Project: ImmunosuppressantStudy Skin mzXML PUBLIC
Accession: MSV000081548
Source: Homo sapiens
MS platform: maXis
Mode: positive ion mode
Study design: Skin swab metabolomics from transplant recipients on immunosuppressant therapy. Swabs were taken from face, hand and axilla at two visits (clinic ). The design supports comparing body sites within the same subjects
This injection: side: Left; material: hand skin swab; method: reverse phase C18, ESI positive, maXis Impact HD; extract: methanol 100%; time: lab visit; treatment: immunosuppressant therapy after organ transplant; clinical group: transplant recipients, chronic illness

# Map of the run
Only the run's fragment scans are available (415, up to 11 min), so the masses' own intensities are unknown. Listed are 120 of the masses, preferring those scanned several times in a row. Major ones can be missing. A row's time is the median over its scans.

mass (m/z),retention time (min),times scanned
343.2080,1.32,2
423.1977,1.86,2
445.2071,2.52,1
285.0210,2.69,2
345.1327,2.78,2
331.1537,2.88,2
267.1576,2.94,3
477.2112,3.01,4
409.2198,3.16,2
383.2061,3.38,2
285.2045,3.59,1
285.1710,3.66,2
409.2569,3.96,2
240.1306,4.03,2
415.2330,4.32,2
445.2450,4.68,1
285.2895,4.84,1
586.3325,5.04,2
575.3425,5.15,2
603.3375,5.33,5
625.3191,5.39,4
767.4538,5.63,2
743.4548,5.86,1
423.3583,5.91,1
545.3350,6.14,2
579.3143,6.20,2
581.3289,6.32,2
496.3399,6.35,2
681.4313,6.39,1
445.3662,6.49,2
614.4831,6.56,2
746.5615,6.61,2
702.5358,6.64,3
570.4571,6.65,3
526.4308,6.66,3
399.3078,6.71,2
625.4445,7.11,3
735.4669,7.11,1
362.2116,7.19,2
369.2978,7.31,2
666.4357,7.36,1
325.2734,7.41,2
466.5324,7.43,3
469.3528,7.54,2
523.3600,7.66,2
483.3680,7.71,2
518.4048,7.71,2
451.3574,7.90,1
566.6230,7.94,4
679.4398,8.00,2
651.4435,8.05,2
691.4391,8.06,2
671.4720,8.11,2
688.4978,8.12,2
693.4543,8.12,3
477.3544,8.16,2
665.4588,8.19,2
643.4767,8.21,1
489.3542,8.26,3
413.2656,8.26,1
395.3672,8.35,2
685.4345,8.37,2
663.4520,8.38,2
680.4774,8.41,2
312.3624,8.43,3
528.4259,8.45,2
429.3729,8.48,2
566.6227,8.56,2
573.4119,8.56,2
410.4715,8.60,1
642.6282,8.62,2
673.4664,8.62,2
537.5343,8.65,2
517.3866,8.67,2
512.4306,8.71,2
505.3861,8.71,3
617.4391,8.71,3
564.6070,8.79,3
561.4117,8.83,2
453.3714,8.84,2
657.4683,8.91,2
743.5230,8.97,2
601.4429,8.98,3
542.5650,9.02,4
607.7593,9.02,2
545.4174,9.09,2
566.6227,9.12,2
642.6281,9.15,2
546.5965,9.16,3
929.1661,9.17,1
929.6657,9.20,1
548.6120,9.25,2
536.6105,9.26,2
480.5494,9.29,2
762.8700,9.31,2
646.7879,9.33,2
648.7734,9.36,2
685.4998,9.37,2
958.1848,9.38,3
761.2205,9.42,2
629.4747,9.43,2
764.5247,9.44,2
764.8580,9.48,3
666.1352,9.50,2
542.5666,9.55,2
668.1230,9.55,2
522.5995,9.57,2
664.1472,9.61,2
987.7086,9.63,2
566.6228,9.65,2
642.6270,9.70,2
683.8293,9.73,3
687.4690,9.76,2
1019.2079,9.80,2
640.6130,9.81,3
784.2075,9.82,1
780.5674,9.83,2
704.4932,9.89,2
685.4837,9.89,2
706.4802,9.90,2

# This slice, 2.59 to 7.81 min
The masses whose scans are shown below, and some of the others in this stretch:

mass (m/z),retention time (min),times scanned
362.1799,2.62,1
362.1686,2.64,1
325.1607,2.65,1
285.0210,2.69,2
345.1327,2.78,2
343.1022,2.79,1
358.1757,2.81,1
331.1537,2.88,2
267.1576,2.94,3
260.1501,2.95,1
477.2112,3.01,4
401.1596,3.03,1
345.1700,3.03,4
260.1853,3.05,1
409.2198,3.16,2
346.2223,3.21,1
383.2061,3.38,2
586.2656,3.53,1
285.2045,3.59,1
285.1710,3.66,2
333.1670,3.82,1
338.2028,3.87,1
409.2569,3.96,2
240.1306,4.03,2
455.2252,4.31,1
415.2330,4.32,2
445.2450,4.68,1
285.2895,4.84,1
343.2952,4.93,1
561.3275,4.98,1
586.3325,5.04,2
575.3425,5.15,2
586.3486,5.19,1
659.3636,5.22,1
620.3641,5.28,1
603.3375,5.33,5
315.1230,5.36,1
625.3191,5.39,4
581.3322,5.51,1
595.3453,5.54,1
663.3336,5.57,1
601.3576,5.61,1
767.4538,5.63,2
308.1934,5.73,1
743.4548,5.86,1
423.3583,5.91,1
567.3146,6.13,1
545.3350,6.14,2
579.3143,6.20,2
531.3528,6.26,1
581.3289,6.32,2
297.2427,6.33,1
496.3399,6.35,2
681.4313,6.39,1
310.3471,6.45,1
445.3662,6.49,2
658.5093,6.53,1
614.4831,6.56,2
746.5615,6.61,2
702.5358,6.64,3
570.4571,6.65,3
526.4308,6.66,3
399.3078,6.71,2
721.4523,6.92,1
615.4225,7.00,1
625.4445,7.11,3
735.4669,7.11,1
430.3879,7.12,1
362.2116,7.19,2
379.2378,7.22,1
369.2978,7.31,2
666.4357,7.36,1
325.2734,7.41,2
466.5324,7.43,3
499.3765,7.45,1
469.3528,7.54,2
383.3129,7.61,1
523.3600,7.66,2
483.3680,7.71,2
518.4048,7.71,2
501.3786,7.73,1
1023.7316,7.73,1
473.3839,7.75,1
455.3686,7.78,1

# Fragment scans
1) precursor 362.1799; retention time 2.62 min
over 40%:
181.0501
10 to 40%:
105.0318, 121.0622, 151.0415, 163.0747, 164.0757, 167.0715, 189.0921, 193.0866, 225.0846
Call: Formula: undetermined. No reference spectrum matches.

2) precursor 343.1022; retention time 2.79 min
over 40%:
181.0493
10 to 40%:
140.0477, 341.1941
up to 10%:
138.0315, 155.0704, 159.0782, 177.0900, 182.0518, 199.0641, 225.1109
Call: Ion formula probably C15H19O9+.
Assigned peaks:
  140.0477 = C7H8O3+•
  155.0704 = C8H11O3+ loss of C7H8O6
  177.0900 = C11H13O2+ loss of C4H6O7
  181.0493 = C9H9O4+ loss of C6H10O5
  225.1109 = C12H17O4+ loss of C3H2O5

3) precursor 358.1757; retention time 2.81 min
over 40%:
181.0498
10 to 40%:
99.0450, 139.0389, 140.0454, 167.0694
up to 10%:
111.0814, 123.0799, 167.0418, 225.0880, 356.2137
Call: Small ions: 111.0814 C7H11O+, 99.0450 C5H7O2+. Formula: undetermined. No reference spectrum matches.

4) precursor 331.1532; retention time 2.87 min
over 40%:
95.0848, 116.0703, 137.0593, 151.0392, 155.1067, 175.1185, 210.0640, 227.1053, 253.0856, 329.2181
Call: Ion formula probably C19H23O5+.
Assigned peaks:
  95.0848 = C7H11+
  137.0593 = C8H9O2+ loss of C11H14O3
  151.0392 = C8H7O3+ loss of C11H16O2
  155.1067 = C9H15O2+ loss of C10H8O3
  227.1053 = C15H15O2+ loss of C4H8O3
  253.0856 = C16H13O3+

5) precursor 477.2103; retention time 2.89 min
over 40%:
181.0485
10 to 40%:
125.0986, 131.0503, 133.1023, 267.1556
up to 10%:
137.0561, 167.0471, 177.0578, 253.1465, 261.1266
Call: Ion formula probably C25H33O9+. This scan alone may not settle the call.
Assigned peaks:
  181.0485 = C9H9O4+
  261.1266 = C19H17O+
Structure candidates for C25H32O9 [M+H]+, most likely first:
  OCC1OC(OC2CCc3ccc(O)c(c3)-c3cc(ccc3O)CCC(O)C2)C(O)C(O)C1O (0.10)
  none of these (0.90)

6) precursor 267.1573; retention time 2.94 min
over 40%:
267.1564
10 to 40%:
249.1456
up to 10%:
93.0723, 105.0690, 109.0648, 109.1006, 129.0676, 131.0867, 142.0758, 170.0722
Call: Small ions: 109.1006 C8H13+. Formula: undetermined. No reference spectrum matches.

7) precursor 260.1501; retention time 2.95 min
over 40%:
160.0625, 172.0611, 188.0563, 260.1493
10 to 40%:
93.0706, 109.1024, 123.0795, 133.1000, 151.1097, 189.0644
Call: Tentatively 1,N6-Hydroxy-epoxyoctenal-adenine, CCCCCC(O)c1cnc2c3[nH]cnc3ncn12 (C13H17N5O, [M+H]+).
Assigned peaks:
  93.0706 = C7H9+ loss of C6H9N5O
  151.1097 = C8H13N3+•
  160.0625 = C7H6N5+ loss of C6H12O
  172.0611 = C8H6N5+ loss of C5H12O
  188.0563 = C8H6N5O+ loss of C5H12
  189.0644 = C8H7N5O+•
  260.1493 = C13H18N5O+ precursor
Structure candidates for C13H17N5O [M+H]+, most likely first:
  1,N6-Hydroxy-epoxyoctenal-adenine, CCCCCC(O)c1cnc2c3[nH]cnc3ncn12 (0.66)
  none of these (0.34)

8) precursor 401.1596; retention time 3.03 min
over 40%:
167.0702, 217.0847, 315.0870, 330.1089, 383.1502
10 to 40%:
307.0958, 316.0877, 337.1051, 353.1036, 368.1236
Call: Tentatively syringaresinol, COc1cc(C2OCC3C(c4cc(OC)c(O)c(OC)c4)OCC23)cc(OC)c1O (C22H26O8, [M+H-H2O]+).
Assigned peaks:
  167.0702 = C9H11O3+
  217.0847 = C13H13O3+ loss of C9H12O4
  307.0958 = C19H15O4+
  315.0870 = C17H15O6+ loss of C5H10O
  330.1089 = C18H18O6+•
  337.1051 = C20H17O5+
  353.1036 = C20H17O6+
  368.1236 = C21H20O6+•
  383.1502 = C22H23O6+ loss of H2O
Structure candidates for C22H26O8 [M+H-H2O]+, most likely first:
  syringaresinol, COc1cc(C2OCC3C(c4cc(OC)c(O)c(OC)c4)OCC23)cc(OC)c1O (0.60)
  none of these (0.40)

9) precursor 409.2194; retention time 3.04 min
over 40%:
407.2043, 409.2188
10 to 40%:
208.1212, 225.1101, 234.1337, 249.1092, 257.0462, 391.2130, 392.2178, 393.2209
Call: Formula: undetermined. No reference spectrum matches.

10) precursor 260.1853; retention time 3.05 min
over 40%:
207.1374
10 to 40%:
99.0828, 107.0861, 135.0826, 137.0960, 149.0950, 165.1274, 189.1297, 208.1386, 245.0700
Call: Composition C13H26NO4+; not identified further.
Assigned peaks:
  107.0861 = C8H11+
  137.0960 = C9H13O+
  165.1274 = C11H17O+
  207.1374 = C13H19O2+ loss of 2 H2O + NH3

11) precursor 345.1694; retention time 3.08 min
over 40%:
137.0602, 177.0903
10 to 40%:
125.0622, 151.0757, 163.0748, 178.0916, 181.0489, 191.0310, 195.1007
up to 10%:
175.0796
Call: Likely formula C20H24O5 ([M+H]+, ion C20H25O5+).
Assigned peaks:
  137.0602 = C8H9O2+
  151.0757 = C9H11O2+ loss of C11H14O3
  163.0748 = C10H11O2+ loss of C10H14O3
  177.0903 = C11H13O2+ loss of C9H12O3
  181.0489 = C9H9O4+ loss of C11H16O
  195.1007 = C11H15O3+ loss of C9H10O2

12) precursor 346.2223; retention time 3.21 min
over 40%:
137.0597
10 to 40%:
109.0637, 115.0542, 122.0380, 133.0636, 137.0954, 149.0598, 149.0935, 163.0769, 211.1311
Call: Ion formula probably C17H32NO6+. This spectrum alone may not be enough to confirm it.

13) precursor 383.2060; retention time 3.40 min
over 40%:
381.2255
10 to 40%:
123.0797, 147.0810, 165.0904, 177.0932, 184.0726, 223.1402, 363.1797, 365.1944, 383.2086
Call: Neutral losses: H2O to 365.1944. Formula: undetermined. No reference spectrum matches.

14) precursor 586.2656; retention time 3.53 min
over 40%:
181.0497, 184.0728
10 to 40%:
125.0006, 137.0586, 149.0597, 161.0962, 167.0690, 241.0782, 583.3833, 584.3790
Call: Formula: undetermined. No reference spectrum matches.

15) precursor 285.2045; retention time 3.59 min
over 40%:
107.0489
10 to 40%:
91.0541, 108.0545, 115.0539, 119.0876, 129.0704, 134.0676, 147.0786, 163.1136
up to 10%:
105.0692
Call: Ranked ion formulas (unconfirmed): C16H29O4+ 0.15. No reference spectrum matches.

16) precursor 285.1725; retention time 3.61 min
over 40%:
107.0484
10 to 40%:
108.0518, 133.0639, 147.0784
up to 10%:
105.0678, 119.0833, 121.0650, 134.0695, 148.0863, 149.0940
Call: Ranked ion formulas (unconfirmed): C14H26N2O2P+ 0.13. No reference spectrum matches.

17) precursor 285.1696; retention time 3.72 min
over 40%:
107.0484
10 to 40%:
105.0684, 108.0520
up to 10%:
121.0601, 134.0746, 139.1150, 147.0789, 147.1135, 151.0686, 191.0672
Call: Likely formula C15H24O5 ([M+H]+, ion C15H25O5+).
Assigned peaks:
  107.0484 = C7H7O+ loss of C8H18O4

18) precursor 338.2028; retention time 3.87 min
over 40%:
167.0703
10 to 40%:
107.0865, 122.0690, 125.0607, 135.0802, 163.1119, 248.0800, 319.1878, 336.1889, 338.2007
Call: Small ions: 125.0607 C7H9O2+, 107.0865 C8H11+. Formula: undetermined. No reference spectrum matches.

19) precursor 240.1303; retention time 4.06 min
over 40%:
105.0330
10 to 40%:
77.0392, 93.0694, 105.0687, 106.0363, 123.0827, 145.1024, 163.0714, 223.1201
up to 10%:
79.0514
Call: Formula: undetermined. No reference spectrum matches.

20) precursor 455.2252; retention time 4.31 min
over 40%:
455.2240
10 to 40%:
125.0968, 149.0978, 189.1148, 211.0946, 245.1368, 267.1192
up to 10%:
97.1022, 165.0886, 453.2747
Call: Ion formula probably C21H36NaO9+.
Assigned peaks:
  97.1022 = C7H13+
  125.0968 = C8H13O+
  165.0886 = C8H14NaO2+
  211.0946 = C9H16NaO4+
  245.1368 = C10H22NaO5+
  267.1192 = C12H20NaO5+ loss of C9H16O4
  455.2240 = C21H36NaO9+ precursor

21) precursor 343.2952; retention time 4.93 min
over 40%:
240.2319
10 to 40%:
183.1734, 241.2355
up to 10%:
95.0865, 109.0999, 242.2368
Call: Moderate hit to Lauramidopropyl betaine, CCCCCCCCCCCC(=O)NCCC[N+](C)(C)CC(=O)[O-]; C19H38N2O3 as [M+H]+. The formula is firmer than the structure. The spectrum does not place double bonds or branches.
Assigned peaks:
  95.0865 = C7H11+
  183.1734 = C12H23O+ loss of C7H16N2O2
  240.2319 = C15H30NO+ loss of C4H9NO2

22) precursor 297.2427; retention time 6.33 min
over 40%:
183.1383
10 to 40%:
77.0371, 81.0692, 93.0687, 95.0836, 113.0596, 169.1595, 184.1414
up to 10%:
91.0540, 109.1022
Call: Composition C18H33O3+; not identified further.
Assigned peaks:
  81.0692 = C6H9+
  91.0540 = C7H7+
  109.1022 = C8H13+ loss of C10H20O3
  113.0596 = C6H9O2+ loss of C12H24O
  169.1595 = C11H21O+ loss of C7H12O2
  183.1383 = C11H19O2+ loss of C7H14O

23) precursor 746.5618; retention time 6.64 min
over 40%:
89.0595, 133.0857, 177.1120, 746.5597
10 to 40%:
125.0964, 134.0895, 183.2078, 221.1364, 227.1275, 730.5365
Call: Likely formula C37H76O13 ([M+NH4]+, ion C37H80NO13+).
Assigned peaks:
  89.0595 = C4H9O2+
  125.0964 = C8H13O+
  133.0857 = C6H13O3+
  177.1120 = C8H17O4+
  227.1275 = C12H19O4+
  746.5597 = C37H80NO13+ precursor
Structure candidates for C37H76O13 [M+NH4]+, most likely first:
  CCCCCCCCCCCCCOCCOCCOCCOCCOCCOCCOCCOCCOCCOCCOCCOCCO (0.31)
  CC(C)CCCCCCCCCCOCCOCCOCCOCCOCCOCCOCCOCCOCCOCCOCCOCCO (0.04)
  none of these (0.65)

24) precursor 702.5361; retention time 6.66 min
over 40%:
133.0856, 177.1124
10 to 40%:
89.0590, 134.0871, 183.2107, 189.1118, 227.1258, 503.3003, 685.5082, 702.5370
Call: Likely formula C35H72O12 ([M+NH4]+, ion C35H76NO12+).
Assigned peaks:
  89.0590 = C4H9O2+
  133.0856 = C6H13O3+
  177.1124 = C8H17O4+
  183.2107 = C13H27+
  189.1118 = C9H17O4+
  685.5082 = C35H73O12+ loss of NH3
  702.5370 = C35H76NO12+ precursor
Structure candidates for C35H72O12 [M+NH4]+, most likely first:
  CCCCCCCCCCCCCOCCOCCOCCOCCOCCOCCOCCOCCOCCOCCOCCO (0.21)
  CC(C)CCCCCCCCCCOCCOCCOCCOCCOCCOCCOCCOCCOCCOCCOCCO (0.06)
  none of these (0.73)

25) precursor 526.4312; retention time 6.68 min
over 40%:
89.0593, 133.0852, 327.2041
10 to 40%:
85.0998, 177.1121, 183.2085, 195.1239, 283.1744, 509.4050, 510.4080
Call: Ion formula probably C27H60NO8+. Class: Organooxygen compounds.
Assigned peaks:
  195.1239 = C8H19O5+
  283.1744 = C12H27O7+
  509.4050 = C27H57O8+ loss of NH3

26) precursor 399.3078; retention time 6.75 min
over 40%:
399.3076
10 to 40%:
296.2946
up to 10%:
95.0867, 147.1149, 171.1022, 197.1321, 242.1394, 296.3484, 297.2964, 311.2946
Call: Small ions: 171.1022 C9H15O3+. Formula: undetermined. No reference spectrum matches.

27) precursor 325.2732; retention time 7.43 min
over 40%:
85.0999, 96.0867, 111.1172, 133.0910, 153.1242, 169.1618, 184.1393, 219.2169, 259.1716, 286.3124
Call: Ion formula probably C20H37O3+. This scan alone may not settle the call. Some main peaks are unassigned, so the spectrum may be mixed.

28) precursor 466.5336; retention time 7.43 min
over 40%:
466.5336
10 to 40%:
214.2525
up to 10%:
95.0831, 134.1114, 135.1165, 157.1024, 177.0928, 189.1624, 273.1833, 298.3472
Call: Ion formula probably C32H68N+.

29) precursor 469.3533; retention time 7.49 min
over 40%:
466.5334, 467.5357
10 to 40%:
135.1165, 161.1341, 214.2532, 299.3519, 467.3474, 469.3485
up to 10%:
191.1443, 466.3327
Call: Small ions: 135.1165 C10H15+. Formula: undetermined. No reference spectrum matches.

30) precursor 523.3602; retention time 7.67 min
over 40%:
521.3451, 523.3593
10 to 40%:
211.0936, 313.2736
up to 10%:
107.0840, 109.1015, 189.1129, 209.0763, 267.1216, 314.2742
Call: Composition C28H52NaO7+; not identified further.

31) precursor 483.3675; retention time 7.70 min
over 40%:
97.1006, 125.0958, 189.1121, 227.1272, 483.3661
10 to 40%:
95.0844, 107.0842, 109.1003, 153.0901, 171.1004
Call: Composition C28H51O6+; not identified further. May be an in-source fragment.
Assigned peaks:
  97.1006 = C7H13+
  109.1003 = C8H13+
  125.0958 = C8H13O+
  153.0901 = C9H13O2+
  189.1121 = C9H17O4+
  227.1272 = C12H19O4+
  483.3661 = C28H51O6+ precursor

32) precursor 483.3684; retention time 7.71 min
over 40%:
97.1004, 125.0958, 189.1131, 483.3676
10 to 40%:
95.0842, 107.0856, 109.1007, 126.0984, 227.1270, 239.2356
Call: Ion formula probably C28H51O6+. May be an in-source fragment.
Assigned peaks:
  97.1004 = C7H13+
  107.0856 = C8H11+
  109.1007 = C8H13+
  125.0958 = C8H13O+
  189.1131 = C9H17O4+
  227.1270 = C12H19O4+
  239.2356 = C16H31O+
  483.3676 = C28H51O6+ precursor

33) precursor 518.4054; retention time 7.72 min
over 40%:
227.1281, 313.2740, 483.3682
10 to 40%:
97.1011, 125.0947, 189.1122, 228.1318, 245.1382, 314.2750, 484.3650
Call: Ion formula probably C28H56NO7+.
Assigned peaks:
  97.1011 = C7H13+
  189.1122 = C9H17O4+
  227.1281 = C12H19O4+
  245.1382 = C12H21O5+
  313.2740 = C19H37O3+
  483.3682 = C28H51O6+ loss of H2O + NH3
  484.3650 = C27H50NO6+

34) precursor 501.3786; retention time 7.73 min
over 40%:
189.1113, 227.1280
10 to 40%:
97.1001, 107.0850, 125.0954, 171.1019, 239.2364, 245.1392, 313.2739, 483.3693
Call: Ion formula probably C28H53O7+.
Assigned peaks:
  107.0850 = C8H11+
  125.0954 = C8H13O+
  171.1019 = C9H15O3+
  189.1113 = C9H17O4+
  227.1280 = C12H19O4+
  239.2364 = C16H31O+
  245.1392 = C12H21O5+
  313.2739 = C19H37O3+ loss of C9H16O4
  483.3693 = C28H51O6+ loss of H2O

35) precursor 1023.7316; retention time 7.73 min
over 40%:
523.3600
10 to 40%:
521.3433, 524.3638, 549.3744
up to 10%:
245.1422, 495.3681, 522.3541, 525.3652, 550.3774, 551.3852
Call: Composition C56H104NaO14+; not identified further. This ion alone may not settle the call. Some main peaks are unassigned, so the spectrum may be mixed.

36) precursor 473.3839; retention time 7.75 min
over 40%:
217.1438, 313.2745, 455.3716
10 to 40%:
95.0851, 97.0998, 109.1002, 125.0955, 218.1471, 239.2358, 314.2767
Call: Ion formula probably C27H53O6+.
Assigned peaks:
  95.0851 = C7H11+
  109.1002 = C8H13+
  125.0955 = C8H13O+
  217.1438 = C11H21O4+
  239.2358 = C16H31O+
  313.2745 = C19H37O3+ loss of C8H16O3
  455.3716 = C27H51O5+ loss of H2O

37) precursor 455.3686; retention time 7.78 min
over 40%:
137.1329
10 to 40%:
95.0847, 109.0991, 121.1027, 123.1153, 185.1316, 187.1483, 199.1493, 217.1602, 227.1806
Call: Small ions: 137.1329 C10H17+. Formula: undetermined. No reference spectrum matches.

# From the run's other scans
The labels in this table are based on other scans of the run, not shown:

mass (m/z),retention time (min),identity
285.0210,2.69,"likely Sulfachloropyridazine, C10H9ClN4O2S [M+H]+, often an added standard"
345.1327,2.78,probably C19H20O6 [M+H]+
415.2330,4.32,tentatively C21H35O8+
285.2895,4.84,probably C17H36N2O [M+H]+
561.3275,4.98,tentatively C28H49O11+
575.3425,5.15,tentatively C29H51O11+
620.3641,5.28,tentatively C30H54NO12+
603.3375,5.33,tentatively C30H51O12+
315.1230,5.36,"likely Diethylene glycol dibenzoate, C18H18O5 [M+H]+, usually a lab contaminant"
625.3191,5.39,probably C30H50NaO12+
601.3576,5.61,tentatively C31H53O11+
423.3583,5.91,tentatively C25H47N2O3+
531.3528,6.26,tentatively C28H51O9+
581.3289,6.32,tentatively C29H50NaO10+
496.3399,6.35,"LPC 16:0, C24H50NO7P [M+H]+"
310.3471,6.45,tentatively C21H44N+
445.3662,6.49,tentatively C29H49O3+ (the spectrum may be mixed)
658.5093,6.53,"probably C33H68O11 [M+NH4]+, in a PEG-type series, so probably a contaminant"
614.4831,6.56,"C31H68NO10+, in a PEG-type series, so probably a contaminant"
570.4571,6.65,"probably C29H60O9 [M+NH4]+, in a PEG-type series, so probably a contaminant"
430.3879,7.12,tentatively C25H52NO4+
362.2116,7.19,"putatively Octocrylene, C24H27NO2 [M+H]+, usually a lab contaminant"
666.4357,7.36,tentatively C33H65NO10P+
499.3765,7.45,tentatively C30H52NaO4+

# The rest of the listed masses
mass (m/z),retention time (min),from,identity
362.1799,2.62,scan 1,unlabelled
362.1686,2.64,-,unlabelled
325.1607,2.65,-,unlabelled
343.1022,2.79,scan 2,tentatively C15H19O9+
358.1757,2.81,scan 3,unlabelled
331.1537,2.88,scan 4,tentatively C19H23O5+
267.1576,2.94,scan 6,unlabelled
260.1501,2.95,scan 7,"tentatively 1,N6-Hydroxy-epoxyoctenal-adenine, C13H17N5O [M+H]+"
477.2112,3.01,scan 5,tentatively C25H33O9+
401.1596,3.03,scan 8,"tentatively syringaresinol, C22H26O8 [M+H-H2O]+"
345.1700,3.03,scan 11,probably C20H24O5 [M+H]+
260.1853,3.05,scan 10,C13H26NO4+
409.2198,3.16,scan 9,unlabelled
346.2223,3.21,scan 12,tentatively C17H32NO6+
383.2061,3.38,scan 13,unlabelled
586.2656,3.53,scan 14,unlabelled
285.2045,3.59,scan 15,unlabelled
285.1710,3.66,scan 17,probably C15H24O5 [M+H]+
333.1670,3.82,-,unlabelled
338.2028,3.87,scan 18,unlabelled
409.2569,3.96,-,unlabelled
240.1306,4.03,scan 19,unlabelled
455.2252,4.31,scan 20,tentatively C21H36NaO9+
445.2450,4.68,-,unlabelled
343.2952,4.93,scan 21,"tentatively Lauramidopropyl betaine or an isomer, C19H38N2O3 [M+H]+, usually a lab contaminant"
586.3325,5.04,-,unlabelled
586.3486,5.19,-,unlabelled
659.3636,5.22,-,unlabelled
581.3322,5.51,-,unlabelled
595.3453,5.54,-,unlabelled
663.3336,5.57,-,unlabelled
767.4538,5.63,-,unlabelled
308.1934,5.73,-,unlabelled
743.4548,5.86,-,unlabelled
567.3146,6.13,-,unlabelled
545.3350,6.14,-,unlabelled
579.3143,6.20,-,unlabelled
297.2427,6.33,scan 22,C18H33O3+
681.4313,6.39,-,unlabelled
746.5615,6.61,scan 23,"probably C37H76O13 [M+NH4]+, in a PEG-type series, so probably a contaminant"
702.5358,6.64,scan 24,"probably C35H72O12 [M+NH4]+, in a PEG-type series, so probably a contaminant"
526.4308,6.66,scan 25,"tentatively C27H60NO8+, in a PEG-type series, so probably a contaminant"
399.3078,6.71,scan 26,unlabelled
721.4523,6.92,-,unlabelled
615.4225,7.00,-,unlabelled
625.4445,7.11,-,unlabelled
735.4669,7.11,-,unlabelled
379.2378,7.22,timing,"probably [M+NH4]+ of the molecule that gives 362.2116 (putatively Octocrylene), usually a lab contaminant"
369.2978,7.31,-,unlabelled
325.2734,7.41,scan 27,tentatively C20H37O3+ (the spectrum may be mixed)
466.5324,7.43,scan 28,tentatively C32H68N+
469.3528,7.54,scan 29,unlabelled
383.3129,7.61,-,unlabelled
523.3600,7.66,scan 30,probably C28H52NaO7+
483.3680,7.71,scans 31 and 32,probably C28H51O6+
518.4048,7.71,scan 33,tentatively C28H56NO7+
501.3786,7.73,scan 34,tentatively C28H53O7+
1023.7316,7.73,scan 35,probably C56H104NaO14+ (the spectrum may be mixed)
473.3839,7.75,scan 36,tentatively C27H53O6+
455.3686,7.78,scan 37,unlabelled

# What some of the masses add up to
- At 7.19 min, 2 masses probably come from one molecule, putatively Octocrylene (C24H27NO2), usually a lab contaminant: 362.2116 [M+H]+ and 379.2378 [M+NH4]+.